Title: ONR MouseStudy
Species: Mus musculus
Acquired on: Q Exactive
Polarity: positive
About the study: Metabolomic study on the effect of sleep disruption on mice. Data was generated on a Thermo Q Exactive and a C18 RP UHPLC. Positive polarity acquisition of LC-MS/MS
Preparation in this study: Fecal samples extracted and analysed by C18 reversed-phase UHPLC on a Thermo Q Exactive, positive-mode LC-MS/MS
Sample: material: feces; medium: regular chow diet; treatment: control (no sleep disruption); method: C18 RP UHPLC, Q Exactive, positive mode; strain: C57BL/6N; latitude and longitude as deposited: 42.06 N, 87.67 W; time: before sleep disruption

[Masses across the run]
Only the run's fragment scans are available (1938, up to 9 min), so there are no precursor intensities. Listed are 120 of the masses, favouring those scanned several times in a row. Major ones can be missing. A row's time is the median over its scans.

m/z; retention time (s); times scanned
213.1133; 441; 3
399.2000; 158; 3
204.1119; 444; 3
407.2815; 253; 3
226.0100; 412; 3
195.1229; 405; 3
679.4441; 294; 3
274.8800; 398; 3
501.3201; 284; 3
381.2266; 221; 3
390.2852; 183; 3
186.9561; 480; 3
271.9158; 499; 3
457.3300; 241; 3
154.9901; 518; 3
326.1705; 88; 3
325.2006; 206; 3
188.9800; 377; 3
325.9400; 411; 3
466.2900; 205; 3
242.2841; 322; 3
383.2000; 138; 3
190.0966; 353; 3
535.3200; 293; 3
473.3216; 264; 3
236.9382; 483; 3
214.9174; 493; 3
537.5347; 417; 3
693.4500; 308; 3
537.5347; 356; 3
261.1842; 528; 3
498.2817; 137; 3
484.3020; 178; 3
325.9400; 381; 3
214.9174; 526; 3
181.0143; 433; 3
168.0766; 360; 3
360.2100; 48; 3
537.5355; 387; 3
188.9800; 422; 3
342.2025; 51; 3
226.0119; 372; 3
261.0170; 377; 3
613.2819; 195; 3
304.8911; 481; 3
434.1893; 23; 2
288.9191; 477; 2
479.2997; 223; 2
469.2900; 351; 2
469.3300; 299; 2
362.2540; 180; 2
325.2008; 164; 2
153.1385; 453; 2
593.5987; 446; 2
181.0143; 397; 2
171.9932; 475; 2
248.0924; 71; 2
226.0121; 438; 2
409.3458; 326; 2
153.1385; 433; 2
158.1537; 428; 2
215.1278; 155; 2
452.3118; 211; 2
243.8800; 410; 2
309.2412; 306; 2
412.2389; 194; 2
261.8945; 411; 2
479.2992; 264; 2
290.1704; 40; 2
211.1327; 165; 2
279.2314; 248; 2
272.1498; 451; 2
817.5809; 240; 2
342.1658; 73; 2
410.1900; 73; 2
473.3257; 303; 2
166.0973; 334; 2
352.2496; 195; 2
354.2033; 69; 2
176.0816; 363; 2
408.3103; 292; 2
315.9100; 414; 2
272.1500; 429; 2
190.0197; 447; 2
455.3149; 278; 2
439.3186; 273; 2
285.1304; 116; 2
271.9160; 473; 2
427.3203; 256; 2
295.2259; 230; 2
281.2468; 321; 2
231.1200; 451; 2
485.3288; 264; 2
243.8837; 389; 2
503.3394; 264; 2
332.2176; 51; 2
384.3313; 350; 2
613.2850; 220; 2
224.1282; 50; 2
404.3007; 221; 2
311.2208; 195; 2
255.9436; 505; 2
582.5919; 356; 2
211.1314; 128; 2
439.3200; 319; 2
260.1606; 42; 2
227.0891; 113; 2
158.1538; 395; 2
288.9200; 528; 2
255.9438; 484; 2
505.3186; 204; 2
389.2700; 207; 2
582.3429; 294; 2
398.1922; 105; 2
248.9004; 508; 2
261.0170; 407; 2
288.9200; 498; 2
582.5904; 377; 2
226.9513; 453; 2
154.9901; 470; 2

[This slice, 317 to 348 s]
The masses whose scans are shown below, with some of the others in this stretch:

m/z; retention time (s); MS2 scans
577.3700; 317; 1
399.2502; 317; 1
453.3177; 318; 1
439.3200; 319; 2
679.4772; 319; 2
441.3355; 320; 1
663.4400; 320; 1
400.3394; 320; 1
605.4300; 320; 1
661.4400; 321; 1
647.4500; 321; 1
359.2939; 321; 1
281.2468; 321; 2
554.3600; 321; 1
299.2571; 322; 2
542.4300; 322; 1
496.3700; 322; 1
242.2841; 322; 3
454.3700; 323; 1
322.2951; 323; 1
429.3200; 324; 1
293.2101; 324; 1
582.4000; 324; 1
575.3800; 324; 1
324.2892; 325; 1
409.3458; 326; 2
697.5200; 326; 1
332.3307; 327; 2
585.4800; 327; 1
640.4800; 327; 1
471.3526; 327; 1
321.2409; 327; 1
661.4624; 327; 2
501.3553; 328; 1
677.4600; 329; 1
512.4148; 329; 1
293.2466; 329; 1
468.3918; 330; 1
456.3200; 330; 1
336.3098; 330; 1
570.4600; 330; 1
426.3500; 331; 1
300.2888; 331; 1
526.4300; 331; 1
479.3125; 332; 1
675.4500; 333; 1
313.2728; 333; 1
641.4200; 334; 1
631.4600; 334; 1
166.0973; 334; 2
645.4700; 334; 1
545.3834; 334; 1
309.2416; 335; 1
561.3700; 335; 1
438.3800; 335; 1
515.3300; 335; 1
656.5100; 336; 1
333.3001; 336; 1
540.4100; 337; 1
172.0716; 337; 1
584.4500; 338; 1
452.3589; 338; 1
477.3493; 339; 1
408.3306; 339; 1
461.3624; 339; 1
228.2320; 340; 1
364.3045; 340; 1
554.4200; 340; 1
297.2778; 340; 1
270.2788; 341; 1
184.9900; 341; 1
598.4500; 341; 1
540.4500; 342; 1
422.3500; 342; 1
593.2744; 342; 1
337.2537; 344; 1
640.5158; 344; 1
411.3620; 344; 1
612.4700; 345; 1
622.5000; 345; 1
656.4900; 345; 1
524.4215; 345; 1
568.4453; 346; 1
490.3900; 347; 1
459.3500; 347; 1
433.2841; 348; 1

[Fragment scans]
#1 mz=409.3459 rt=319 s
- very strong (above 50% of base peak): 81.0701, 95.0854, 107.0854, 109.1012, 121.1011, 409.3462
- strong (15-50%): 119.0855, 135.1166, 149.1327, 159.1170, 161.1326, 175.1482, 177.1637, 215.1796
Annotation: Level 3: related to the [M+H-H2O]+ ion of Allobetulin, CC1(C)CCC23CCC4(C)C(CCC5C6(C)CCC(O)C(C)(C)C6CCC54C)C2C1OC3, with -CH4 (-16.0313 Da). 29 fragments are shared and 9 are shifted. Ion formula C29H45O+. The scaffold is a hypothesis.
Peak formulas, by exact mass: 409.3462 = precursor; 215.1796 = C16H23+ loss of C13H22O; 177.1637 = C13H21+; 175.1482 = C13H19+; 161.1326 = C12H17+; 159.1170 = C12H15+; 149.1327 = C11H17+; 135.1166 = C10H15+; 119.0855 = C9H11+; 109.1012 = C8H13+; 107.0854 = C8H11+; 95.0854 = C7H11+; 81.0701 = C6H9+

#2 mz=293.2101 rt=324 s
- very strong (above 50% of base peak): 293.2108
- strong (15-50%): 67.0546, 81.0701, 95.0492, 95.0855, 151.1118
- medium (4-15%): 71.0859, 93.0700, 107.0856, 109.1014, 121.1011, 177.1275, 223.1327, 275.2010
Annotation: Ion formula C18H29O3+; adduct and structure open.
Peak formulas, by exact mass: 293.2108 = precursor; 275.2010 = C18H27O2+ loss of H2O; 223.1327 = C13H19O3+ loss of C5H10; 177.1275 = C12H17O+ loss of C6H12O2; 151.1118 = C10H15O+ loss of C8H14O2; 109.1014 = C8H13+ loss of C10H16O3; 107.0856 = C8H11+ loss of C10H18O3; 95.0855 = C7H11+ loss of C11H18O3; 95.0492 = C6H7O+ loss of C12H22O2; 93.0700 = C7H9+; 81.0701 = C6H9+; 71.0859 = C5H11+; 67.0546 = C5H7+

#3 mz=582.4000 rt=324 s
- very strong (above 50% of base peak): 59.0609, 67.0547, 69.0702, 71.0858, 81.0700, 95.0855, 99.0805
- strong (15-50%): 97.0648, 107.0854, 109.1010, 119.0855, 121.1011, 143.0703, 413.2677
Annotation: Low-mass fragments fit 119.0855 C9H11+, 109.1010 C8H13+, 107.0854 C8H11+, 95.0855 C7H11+, 81.0700 C6H9+, 71.0858 C5H11+, 69.0702 C5H9+, 67.0547 C5H7+, 59.0609 C2H7N2+. No confident formula. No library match.

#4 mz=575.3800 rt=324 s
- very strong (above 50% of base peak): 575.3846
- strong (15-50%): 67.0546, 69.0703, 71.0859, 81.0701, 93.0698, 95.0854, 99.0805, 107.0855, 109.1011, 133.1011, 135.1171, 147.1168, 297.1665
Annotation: Low-mass fragments fit 147.1168 C11H15+, 135.1171 C10H15+, 109.1011 C8H13+, 107.0855 C8H11+, 95.0854 C7H11+, 93.0698 C7H9+, 81.0701 C6H9+, 71.0859 C5H11+, 69.0703 C5H9+, 67.0546 C5H7+. Candidate ion formulas, none certain: C31H51N4O6+ 0.11. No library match.

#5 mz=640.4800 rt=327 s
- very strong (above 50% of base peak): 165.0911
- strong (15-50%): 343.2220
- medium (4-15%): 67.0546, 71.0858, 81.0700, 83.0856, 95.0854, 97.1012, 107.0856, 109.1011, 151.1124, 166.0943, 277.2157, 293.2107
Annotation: Tentative composition C36H66NO8+. A better scan would help confirm this.
Peak formulas, by exact mass: 293.2107 = C18H29O3+; 277.2157 = C18H29O2+; 165.0911 = C10H13O2+; 151.1124 = C10H15O+; 109.1011 = C8H13+; 107.0856 = C8H11+; 97.1012 = C7H13+; 95.0854 = C7H11+; 83.0856 = C6H11+; 81.0700 = C6H9+; 71.0858 = C5H11+; 67.0546 = C5H7+

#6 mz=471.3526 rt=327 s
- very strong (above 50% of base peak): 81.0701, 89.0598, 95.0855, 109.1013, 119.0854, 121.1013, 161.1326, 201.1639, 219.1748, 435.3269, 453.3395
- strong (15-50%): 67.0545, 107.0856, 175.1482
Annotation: Low-mass fragments fit 161.1326 C12H17+, 119.0854 C9H11+, 109.1013 C8H13+, 107.0856 C8H11+, 95.0855 C7H11+, 89.0598 C4H9O2+, 81.0701 C6H9+, 67.0545 C5H7+. Often a marker: 89.0598 (polyethylene glycol unit); isomers are possible. Candidate ion formulas, none certain: C24H47N4O5+ 0.23. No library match.

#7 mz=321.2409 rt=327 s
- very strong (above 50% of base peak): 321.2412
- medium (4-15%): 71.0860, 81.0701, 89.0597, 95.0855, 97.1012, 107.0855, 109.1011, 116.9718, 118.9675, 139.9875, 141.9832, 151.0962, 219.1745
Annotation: Ion C18H34NaO3+, likely [M+Na]+ of C18H34O3; structure open. Class: Fatty Acyls. Another ion of the same compound would help confirm this.
Peak formulas, by exact mass: 321.2412 = precursor; 219.1745 = C15H23O+; 109.1011 = C8H13+; 107.0855 = C8H11+; 97.1012 = C7H13+; 95.0855 = C7H11+; 81.0701 = C6H9+; 71.0860 = C5H11+

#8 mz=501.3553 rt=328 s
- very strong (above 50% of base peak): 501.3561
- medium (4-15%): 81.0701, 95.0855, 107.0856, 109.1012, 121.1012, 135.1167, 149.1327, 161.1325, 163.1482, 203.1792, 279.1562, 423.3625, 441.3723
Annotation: Tentative composition C29H50NaO5+.
Peak formulas, by exact mass: 501.3561 = precursor; 279.1562 = C14H24NaO4+; 203.1792 = C15H23+; 163.1482 = C12H19+; 161.1325 = C12H17+; 149.1327 = C11H17+; 135.1167 = C10H15+; 109.1012 = C8H13+; 107.0856 = C8H11+; 95.0855 = C7H11+; 81.0701 = C6H9+

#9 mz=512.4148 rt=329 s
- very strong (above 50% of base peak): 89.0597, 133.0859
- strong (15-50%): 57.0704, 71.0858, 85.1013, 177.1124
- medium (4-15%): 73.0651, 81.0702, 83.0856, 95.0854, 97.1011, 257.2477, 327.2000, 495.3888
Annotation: Tentatively Dodecylheptaglycol, CCCCCCCCCCCCOCCOCCOCCOCCOCCOCCOCCO or a related isomer (C26H54O8, [M+NH4]+). Class: Organooxygen compounds.
Peak formulas, by exact mass: 495.3888 = C26H55O8+ loss of NH3; 327.2000 = C14H31O8+ loss of C12H27N; 257.2477 = C16H33O2+; 177.1124 = C8H17O4+; 97.1011 = C7H13+; 95.0854 = C7H11+; 89.0597 = C4H9O2+; 85.1013 = C6H13+; 83.0856 = C6H11+; 81.0702 = C6H9+; 73.0651 = C4H9O+; 71.0858 = C5H11+; 57.0704 = C4H9+

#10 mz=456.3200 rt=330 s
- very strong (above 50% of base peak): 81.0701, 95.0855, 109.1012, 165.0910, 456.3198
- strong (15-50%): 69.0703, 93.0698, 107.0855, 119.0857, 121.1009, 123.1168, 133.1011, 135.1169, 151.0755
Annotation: Low-mass fragments fit 135.1169 C10H15+, 123.1168 C9H15+, 119.0857 C9H11+, 109.1012 C8H13+, 107.0855 C8H11+, 95.0855 C7H11+, 93.0698 C7H9+, 81.0701 C6H9+, 69.0703 C5H9+. Candidate ion formulas, none certain: C27H42N3O3+ 0.09. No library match.

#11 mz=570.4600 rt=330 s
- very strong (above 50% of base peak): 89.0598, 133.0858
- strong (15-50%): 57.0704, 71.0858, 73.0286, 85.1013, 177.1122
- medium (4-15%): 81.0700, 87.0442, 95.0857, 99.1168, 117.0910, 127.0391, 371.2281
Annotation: Tentatively CCCCCCCCCCCCCOCCOCCOCCOCCOCCOCCOCCOCCO or a related isomer (C29H60O9, [M+NH4]+). Class: Organooxygen compounds.
Chance of each structure for C29H60O9 [M+NH4]+: CCCCCCCCCCCCCOCCOCCOCCOCCOCCOCCOCCOCCO 0.41; CC(C)CCCCCCCCCCOCCOCCOCCOCCOCCOCCOCCOCCO 0.10; none of these 0.49
Peak formulas, by exact mass: 371.2281 = C16H35O9+ loss of C13H29N; 177.1122 = C8H17O4+; 127.0391 = C6H7O3+; 117.0910 = C6H13O2+; 99.1168 = C7H15+; 95.0857 = C7H11+; 89.0598 = C4H9O2+; 87.0442 = C4H7O2+; 85.1013 = C6H13+; 81.0700 = C6H9+; 73.0286 = C3H5O2+; 71.0858 = C5H11+; 57.0704 = C4H9+

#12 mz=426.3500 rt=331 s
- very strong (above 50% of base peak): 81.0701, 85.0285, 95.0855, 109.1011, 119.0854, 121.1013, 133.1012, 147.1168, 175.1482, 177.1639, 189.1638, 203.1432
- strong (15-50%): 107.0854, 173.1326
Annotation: Low-mass fragments fit 173.1326 C13H17+, 147.1168 C11H15+, 119.0854 C9H11+, 109.1011 C8H13+, 107.0854 C8H11+, 95.0855 C7H11+, 85.0285 C4H5O2+, 81.0701 C6H9+. No confident formula. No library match.

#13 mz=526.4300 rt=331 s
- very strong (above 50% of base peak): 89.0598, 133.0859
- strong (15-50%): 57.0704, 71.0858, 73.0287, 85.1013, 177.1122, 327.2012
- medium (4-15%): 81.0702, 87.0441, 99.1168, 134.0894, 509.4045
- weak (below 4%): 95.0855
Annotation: Tentatively CCCCCCCCCCCCCOCCOCCOCCOCCOCCOCCOCCO or a related isomer (C27H56O8, [M+NH4]+). Class: Organooxygen compounds.
Peak formulas, by exact mass: 509.4045 = C27H57O8+ loss of NH3; 327.2012 = C14H31O8+ loss of C13H29N; 99.1168 = C7H15+; 87.0441 = C4H7O2+; 85.1013 = C6H13+; 81.0702 = C6H9+; 73.0287 = C3H5O2+; 71.0858 = C5H11+; 57.0704 = C4H9+

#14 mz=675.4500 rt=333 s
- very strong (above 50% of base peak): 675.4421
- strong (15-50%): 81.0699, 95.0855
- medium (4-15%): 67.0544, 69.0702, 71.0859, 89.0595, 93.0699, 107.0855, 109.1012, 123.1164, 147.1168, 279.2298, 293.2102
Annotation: Low-mass fragments fit 147.1168 C11H15+, 123.1164 C9H15+, 109.1012 C8H13+, 107.0855 C8H11+, 95.0855 C7H11+, 93.0699 C7H9+, 89.0595 C4H9O2+, 81.0699 C6H9+, 71.0859 C5H11+, 69.0702 C5H9+, 67.0544 C5H7+. Often a marker: 89.0595 (polyethylene glycol unit); isomers are possible. No confident formula. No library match.

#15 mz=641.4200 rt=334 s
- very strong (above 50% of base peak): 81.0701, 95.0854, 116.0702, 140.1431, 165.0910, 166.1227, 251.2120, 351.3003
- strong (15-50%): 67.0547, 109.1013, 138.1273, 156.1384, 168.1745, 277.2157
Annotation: Low-mass fragments fit 168.1745 C11H22N+, 140.1431 C9H18N+, 138.1273 C9H16N+, 116.0702 C5H10NO2+, 109.1013 C8H13+, 95.0854 C7H11+, 81.0701 C6H9+, 67.0547 C5H7+. No confident formula. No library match.

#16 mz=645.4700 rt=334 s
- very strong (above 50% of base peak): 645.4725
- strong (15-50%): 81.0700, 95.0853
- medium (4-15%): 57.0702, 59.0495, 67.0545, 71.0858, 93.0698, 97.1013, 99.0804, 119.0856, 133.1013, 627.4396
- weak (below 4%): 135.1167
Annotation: Low-mass fragments fit 135.1167 C10H15+, 119.0856 C9H11+, 97.1013 C7H13+, 95.0853 C7H11+, 93.0698 C7H9+, 81.0700 C6H9+, 71.0858 C5H11+, 67.0545 C5H7+, 59.0495 C3H7O+, 57.0702 C4H9+. Candidate ion formulas, none certain: C39H65O7+ 0.46. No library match.

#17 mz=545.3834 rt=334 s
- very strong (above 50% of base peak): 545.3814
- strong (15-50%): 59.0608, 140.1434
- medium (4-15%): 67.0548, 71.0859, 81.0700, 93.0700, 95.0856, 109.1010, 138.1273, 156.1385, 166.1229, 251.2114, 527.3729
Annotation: Precursor loses H2O to 527.3729. Low-mass fragments fit 140.1434 C9H18N+, 138.1273 C9H16N+, 109.1010 C8H13+, 95.0856 C7H11+, 93.0700 C7H9+, 81.0700 C6H9+, 71.0859 C5H11+, 67.0548 C5H7+, 59.0608 C2H7N2+. Candidate ion formulas, none certain: C34H49N4O2+ 0.15; C32H54N2O3P+ 0.11. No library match.

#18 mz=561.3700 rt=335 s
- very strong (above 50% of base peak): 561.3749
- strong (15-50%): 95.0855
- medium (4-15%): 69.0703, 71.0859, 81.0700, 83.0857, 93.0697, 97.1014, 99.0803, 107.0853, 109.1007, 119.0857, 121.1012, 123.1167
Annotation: Low-mass fragments fit 123.1167 C9H15+, 119.0857 C9H11+, 109.1007 C8H13+, 107.0853 C8H11+, 97.1014 C7H13+, 95.0855 C7H11+, 93.0697 C7H9+, 83.0857 C6H11+, 81.0700 C6H9+, 71.0859 C5H11+, 69.0703 C5H9+. Candidate ion formulas, none certain: C40H49O2+ 0.14. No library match. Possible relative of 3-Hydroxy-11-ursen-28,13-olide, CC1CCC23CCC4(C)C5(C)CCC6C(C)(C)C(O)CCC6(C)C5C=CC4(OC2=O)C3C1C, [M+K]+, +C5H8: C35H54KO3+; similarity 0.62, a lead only.

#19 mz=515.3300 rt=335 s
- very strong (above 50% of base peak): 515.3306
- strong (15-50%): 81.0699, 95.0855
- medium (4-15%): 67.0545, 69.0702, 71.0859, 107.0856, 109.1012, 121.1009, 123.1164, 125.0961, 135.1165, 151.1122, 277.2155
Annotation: Tentative composition C29H48NaO6+. Another ion of the same compound would help confirm this.
Peak formulas, by exact mass: 515.3306 = precursor; 151.1122 = C10H15O+; 135.1165 = C10H15+; 125.0961 = C8H13O+; 123.1164 = C9H15+; 109.1012 = C8H13+; 107.0856 = C8H11+; 95.0855 = C7H11+; 81.0699 = C6H9+; 71.0859 = C5H11+; 69.0702 = C5H9+; 67.0545 = C5H7+

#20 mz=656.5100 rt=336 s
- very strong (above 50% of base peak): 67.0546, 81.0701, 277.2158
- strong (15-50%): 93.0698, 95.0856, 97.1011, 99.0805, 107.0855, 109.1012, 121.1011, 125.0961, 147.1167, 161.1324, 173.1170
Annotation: Ion C37H70NO8+, likely [M+NH4]+ of C37H66O8; structure open.
Peak formulas, by exact mass: 277.2158 = C18H29O2+; 173.1170 = C9H17O3+; 161.1324 = C12H17+; 147.1167 = C11H15+; 125.0961 = C8H13O+; 109.1012 = C8H13+; 107.0855 = C8H11+; 99.0805 = C6H11O+; 97.1011 = C7H13+; 95.0856 = C7H11+; 93.0698 = C7H9+; 81.0701 = C6H9+; 67.0546 = C5H7+

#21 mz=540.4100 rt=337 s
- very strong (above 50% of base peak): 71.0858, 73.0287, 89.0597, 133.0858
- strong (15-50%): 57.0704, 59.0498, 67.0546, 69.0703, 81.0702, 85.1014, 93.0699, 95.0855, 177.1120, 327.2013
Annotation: Ion C27H58NO9+, likely [M+NH4]+ of C27H54O9; structure open.
Chance of each structure for C27H54O9 [M+NH4]+: CCCCCCCCCCCCC(=O)OCCOCCOCCOCCOCCOCCOCCO (in silico) 0.12; none of these 0.88
Peak formulas, by exact mass: 327.2013 = C14H31O8+; 177.1120 = C8H17O4+; 95.0855 = C7H11+; 93.0699 = C7H9+; 89.0597 = C4H9O2+; 85.1014 = C6H13+; 81.0702 = C6H9+; 73.0287 = C3H5O2+; 71.0858 = C5H11+; 69.0703 = C5H9+; 67.0546 = C5H7+; 59.0498 = C3H7O+; 57.0704 = C4H9+

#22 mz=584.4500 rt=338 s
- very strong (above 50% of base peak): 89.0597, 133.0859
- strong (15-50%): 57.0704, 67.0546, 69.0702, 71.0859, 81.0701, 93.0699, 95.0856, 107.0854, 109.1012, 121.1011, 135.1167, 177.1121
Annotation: Candidate ion formulas, none certain: C33H62NO7+ 0.51. Under C33H62NO7+: fragments: 135.1167 C10H15+, 109.1012 C8H13+, 107.0854 C8H11+, 95.0856 C7H11+, 93.0699 C7H9+, 81.0701 C6H9+, 71.0859 C5H11+, 69.0702 C5H9+, 67.0546 C5H7+, 57.0704 C4H9+. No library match.

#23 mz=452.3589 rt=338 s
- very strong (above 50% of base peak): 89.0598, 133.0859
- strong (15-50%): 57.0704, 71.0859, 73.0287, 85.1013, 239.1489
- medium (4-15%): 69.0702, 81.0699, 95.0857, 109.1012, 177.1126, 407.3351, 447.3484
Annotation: Ion C23H50NO7+, likely [M+NH4]+ of C23H46O7; structure open. Class: Carboxylic acids and derivatives.
Chance of each structure for C23H46O7 [M+NH4]+: CCCCCCCCCCCCOCCOCCOCCOCCOCCOC=O (in silico) 0.09; C=CCCCCCCCCCOCCOCCOCCOCCOCCOCCO 0.07; none of these 0.84
Peak formulas, by exact mass: 407.3351 = C22H47O6+ loss of CH3NO; 239.1489 = C10H23O6+; 177.1126 = C8H17O4+; 109.1012 = C8H13+; 95.0857 = C7H11+; 89.0598 = C4H9O2+; 85.1013 = C6H13+; 81.0699 = C6H9+; 73.0287 = C3H5O2+; 71.0859 = C5H11+; 69.0702 = C5H9+; 57.0704 = C4H9+

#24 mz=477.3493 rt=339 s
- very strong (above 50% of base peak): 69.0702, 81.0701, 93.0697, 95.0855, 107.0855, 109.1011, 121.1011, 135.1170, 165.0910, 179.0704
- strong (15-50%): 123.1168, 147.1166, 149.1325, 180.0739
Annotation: Low-mass fragments fit 149.1325 C11H17+, 147.1166 C11H15+, 135.1170 C10H15+, 123.1168 C9H15+, 109.1011 C8H13+, 107.0855 C8H11+, 95.0855 C7H11+, 93.0697 C7H9+, 81.0701 C6H9+, 69.0702 C5H9+. Candidate ion formulas, none certain: C29H50O3P+ 0.19. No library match.

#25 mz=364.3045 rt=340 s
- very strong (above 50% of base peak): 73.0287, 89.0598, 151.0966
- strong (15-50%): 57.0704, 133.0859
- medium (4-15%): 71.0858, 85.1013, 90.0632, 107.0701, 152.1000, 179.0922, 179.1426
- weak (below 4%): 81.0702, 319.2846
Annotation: Likely 2-[2-(2-dodecoxyethoxy)ethoxy]ethyl formate, CCCCCCCCCCCCOCCOCCOCCOC=O or a close isomer (C19H38O5, [M+NH4]+). Class: Carboxylic acids and derivatives.
Peak formulas, by exact mass: 179.1426 = C12H19O+; 179.0922 = C7H15O5+ loss of C12H27N; 151.0966 = C6H15O4+; 107.0701 = C4H11O3+; 85.1013 = C6H13+; 73.0287 = C3H5O2+; 71.0858 = C5H11+; 57.0704 = C4H9+

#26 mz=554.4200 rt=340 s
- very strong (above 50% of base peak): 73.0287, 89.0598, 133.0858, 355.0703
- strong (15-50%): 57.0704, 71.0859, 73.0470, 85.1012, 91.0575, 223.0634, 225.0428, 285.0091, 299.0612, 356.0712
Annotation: Low-mass fragments fit 89.0598 C4H9O2+, 85.1012 C6H13+, 73.0287 C3H5O2+, 71.0859 C5H11+, 57.0704 C4H9+. Often a marker: 89.0598 (polyethylene glycol unit); isomers are possible. No confident formula. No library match.

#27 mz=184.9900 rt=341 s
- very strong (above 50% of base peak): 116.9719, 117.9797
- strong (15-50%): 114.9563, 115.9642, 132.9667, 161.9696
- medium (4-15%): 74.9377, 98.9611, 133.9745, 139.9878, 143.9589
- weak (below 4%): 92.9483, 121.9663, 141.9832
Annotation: Reads as inorganic or metal-containing ion.

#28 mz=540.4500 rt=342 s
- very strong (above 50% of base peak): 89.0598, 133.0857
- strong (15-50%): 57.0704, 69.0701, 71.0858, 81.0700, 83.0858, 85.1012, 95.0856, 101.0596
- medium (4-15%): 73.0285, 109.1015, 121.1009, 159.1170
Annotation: Tentative composition C28H62NO8+. A better scan would help confirm this.
Chance of each structure for C28H58O8 [M+NH4]+: CCCCCCCCCCCCCCOCCOCCOCCOCCOCCOCCOCCO 0.26; CCCCCCCCCCOCCOCCOCCOCCOCCOCCOCCOCCCC 0.05; CCCCCCCCOCCOCCOCCOCCOCCOCCOCCOCCCCCC 0.03; none of these 0.66
Peak formulas, by exact mass: 159.1170 = C12H15+; 109.1015 = C8H13+; 101.0596 = C5H9O2+; 95.0856 = C7H11+; 85.1012 = C6H13+; 83.0858 = C6H11+; 81.0700 = C6H9+; 73.0285 = C3H5O2+; 71.0858 = C5H11+; 69.0701 = C5H9+; 57.0704 = C4H9+

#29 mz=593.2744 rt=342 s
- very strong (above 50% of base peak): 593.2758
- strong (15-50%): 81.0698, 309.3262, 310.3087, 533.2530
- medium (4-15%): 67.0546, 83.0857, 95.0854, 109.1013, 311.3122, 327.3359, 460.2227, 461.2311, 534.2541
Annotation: Precursor loses C2H4O2 to 533.2530, C5H8O4 to 461.2311. Low-mass fragments fit 109.1013 C8H13+, 95.0854 C7H11+, 83.0857 C6H11+, 81.0698 C6H9+, 67.0546 C5H7+. No confident formula. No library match.

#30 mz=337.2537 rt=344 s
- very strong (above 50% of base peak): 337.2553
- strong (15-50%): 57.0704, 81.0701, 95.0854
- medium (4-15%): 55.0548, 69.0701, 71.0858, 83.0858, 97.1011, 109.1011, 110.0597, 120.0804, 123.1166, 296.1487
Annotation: Low-mass fragments fit 123.1166 C9H15+, 120.0804 C8H10N+, 109.1011 C8H13+, 97.1011 C7H13+, 95.0854 C7H11+, 83.0858 C6H11+, 81.0701 C6H9+, 71.0858 C5H11+, 69.0701 C5H9+, 57.0704 C4H9+, 55.0548 C4H7+. Often a marker: 120.0804 (phenylalanine immonium); isomers are possible. Candidate ion formulas, none certain: C24H33O+ 0.26. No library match.

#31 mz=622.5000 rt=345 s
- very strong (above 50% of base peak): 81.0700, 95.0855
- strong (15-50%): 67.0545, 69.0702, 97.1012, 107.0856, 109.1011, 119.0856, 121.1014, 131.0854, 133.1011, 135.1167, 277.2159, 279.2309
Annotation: Low-mass fragments fit 135.1167 C10H15+, 131.0854 C10H11+, 119.0856 C9H11+, 109.1011 C8H13+, 107.0856 C8H11+, 97.1012 C7H13+, 95.0855 C7H11+, 81.0700 C6H9+, 69.0702 C5H9+, 67.0545 C5H7+. Candidate ion formulas, none certain: C37H68NO6+ 0.29. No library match.

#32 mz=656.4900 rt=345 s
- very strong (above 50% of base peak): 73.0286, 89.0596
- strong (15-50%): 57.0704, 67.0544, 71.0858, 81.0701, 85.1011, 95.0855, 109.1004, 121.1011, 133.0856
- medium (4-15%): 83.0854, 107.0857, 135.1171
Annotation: Ion C33H70NO11+, likely [M+NH4]+ of C33H66O11; structure open. A better scan would help confirm this.
Peak formulas, by exact mass: 135.1171 = C10H15+; 109.1004 = C8H13+; 107.0857 = C8H11+; 95.0855 = C7H11+; 89.0596 = C4H9O2+; 85.1011 = C6H13+; 83.0854 = C6H11+; 81.0701 = C6H9+; 73.0286 = C3H5O2+; 71.0858 = C5H11+; 67.0544 = C5H7+; 57.0704 = C4H9+

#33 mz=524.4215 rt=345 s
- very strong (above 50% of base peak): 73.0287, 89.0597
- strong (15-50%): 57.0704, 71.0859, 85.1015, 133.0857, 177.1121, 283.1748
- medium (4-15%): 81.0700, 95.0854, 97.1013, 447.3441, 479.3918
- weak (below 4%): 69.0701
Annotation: Low-mass fragments fit 95.0854 C7H11+, 89.0597 C4H9O2+, 85.1015 C6H13+, 81.0700 C6H9+, 73.0287 C3H5O2+, 71.0859 C5H11+, 57.0704 C4H9+. Often a marker: 89.0597 (polyethylene glycol unit); isomers are possible. No confident formula. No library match.

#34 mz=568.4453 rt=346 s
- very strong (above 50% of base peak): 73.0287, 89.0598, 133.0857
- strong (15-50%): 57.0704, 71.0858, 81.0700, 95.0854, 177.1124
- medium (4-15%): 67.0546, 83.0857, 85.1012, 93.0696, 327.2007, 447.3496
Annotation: Ion C29H62NO9+, likely [M+NH4]+ of C29H58O9; structure open. A better scan would help confirm this.
Peak formulas, by exact mass: 327.2007 = C14H31O8+; 177.1124 = C8H17O4+; 95.0854 = C7H11+; 93.0696 = C7H9+; 89.0598 = C4H9O2+; 85.1012 = C6H13+; 83.0857 = C6H11+; 81.0700 = C6H9+; 73.0287 = C3H5O2+; 71.0858 = C5H11+; 67.0546 = C5H7+; 57.0704 = C4H9+

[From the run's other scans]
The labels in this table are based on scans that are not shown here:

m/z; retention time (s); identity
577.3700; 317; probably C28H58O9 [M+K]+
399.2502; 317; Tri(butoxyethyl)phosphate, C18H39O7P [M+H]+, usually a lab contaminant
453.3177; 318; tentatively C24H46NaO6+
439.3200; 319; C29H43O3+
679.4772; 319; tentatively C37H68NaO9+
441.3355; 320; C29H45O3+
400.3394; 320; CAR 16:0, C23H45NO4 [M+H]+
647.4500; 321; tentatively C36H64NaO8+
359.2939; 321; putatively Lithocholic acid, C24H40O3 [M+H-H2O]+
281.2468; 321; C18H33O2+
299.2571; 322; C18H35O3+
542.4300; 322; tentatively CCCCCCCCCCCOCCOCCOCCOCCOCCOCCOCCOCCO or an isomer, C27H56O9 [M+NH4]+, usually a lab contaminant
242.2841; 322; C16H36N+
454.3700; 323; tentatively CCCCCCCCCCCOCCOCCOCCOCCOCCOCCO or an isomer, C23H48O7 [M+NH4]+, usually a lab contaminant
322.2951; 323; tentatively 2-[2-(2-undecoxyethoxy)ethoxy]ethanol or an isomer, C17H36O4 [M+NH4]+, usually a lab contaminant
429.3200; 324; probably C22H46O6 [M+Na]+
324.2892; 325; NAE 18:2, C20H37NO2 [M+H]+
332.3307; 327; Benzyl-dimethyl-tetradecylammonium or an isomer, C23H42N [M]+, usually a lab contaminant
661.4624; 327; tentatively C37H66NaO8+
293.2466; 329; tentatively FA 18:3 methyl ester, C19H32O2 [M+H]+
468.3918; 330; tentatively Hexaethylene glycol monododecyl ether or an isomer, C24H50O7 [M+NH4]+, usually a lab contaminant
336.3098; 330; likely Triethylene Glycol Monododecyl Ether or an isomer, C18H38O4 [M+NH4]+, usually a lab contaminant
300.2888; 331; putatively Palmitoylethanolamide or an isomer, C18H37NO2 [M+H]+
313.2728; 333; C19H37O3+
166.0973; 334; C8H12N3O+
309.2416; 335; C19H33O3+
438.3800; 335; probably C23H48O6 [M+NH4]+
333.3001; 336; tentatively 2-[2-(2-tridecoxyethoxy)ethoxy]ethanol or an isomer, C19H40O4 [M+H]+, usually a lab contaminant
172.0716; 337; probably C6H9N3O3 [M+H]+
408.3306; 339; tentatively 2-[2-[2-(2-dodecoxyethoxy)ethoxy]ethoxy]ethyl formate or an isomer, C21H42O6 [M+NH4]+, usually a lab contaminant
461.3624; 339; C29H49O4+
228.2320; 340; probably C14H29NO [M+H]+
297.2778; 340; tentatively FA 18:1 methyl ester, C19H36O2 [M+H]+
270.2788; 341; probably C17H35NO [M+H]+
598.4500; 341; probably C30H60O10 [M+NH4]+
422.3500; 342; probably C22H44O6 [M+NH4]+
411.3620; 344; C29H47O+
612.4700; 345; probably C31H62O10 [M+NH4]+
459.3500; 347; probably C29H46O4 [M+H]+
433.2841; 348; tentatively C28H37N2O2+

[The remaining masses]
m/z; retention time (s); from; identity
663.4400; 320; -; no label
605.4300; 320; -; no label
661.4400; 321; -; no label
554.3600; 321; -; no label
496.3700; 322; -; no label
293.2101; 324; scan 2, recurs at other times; C18H29O3+ (perhaps background, or a peak's tail)
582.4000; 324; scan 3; no label
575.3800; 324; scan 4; no label
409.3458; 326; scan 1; C29H45O+
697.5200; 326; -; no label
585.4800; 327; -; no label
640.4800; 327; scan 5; tentatively C36H66NO8+
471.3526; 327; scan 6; no label
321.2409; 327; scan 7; probably C18H34O3 [M+Na]+
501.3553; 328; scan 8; tentatively C29H50NaO5+
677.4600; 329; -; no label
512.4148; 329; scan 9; tentatively Dodecylheptaglycol or an isomer, C26H54O8 [M+NH4]+, usually a lab contaminant
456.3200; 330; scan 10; no label
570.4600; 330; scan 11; tentatively CCCCCCCCCCCCCOCCOCCOCCOCCOCCOCCOCCOCCO or an isomer, C29H60O9 [M+NH4]+, usually a lab contaminant
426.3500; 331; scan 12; no label
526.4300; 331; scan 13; tentatively CCCCCCCCCCCCCOCCOCCOCCOCCOCCOCCOCCO or an isomer, C27H56O8 [M+NH4]+, usually a lab contaminant
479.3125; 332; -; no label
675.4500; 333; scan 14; no label
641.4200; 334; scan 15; no label
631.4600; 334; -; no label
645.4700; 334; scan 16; no label
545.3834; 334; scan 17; no label
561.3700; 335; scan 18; no label
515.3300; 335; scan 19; tentatively C29H48NaO6+
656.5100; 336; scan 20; probably C37H66O8 [M+NH4]+
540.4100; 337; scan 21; probably C27H54O9 [M+NH4]+
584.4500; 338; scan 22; no label
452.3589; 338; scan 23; probably C23H46O7 [M+NH4]+
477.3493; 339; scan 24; no label
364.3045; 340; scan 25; likely 2-[2-(2-dodecoxyethoxy)ethoxy]ethyl formate or an isomer, C19H38O5 [M+NH4]+, usually a lab contaminant
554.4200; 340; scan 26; no label
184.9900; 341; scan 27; probably an inorganic or metal-containing ion
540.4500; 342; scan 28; tentatively C28H62NO8+
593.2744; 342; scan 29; no label
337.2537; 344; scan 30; no label
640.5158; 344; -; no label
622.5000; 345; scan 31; no label
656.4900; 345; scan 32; probably C33H66O11 [M+NH4]+
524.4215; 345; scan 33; no label
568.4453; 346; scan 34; probably C29H58O9 [M+NH4]+
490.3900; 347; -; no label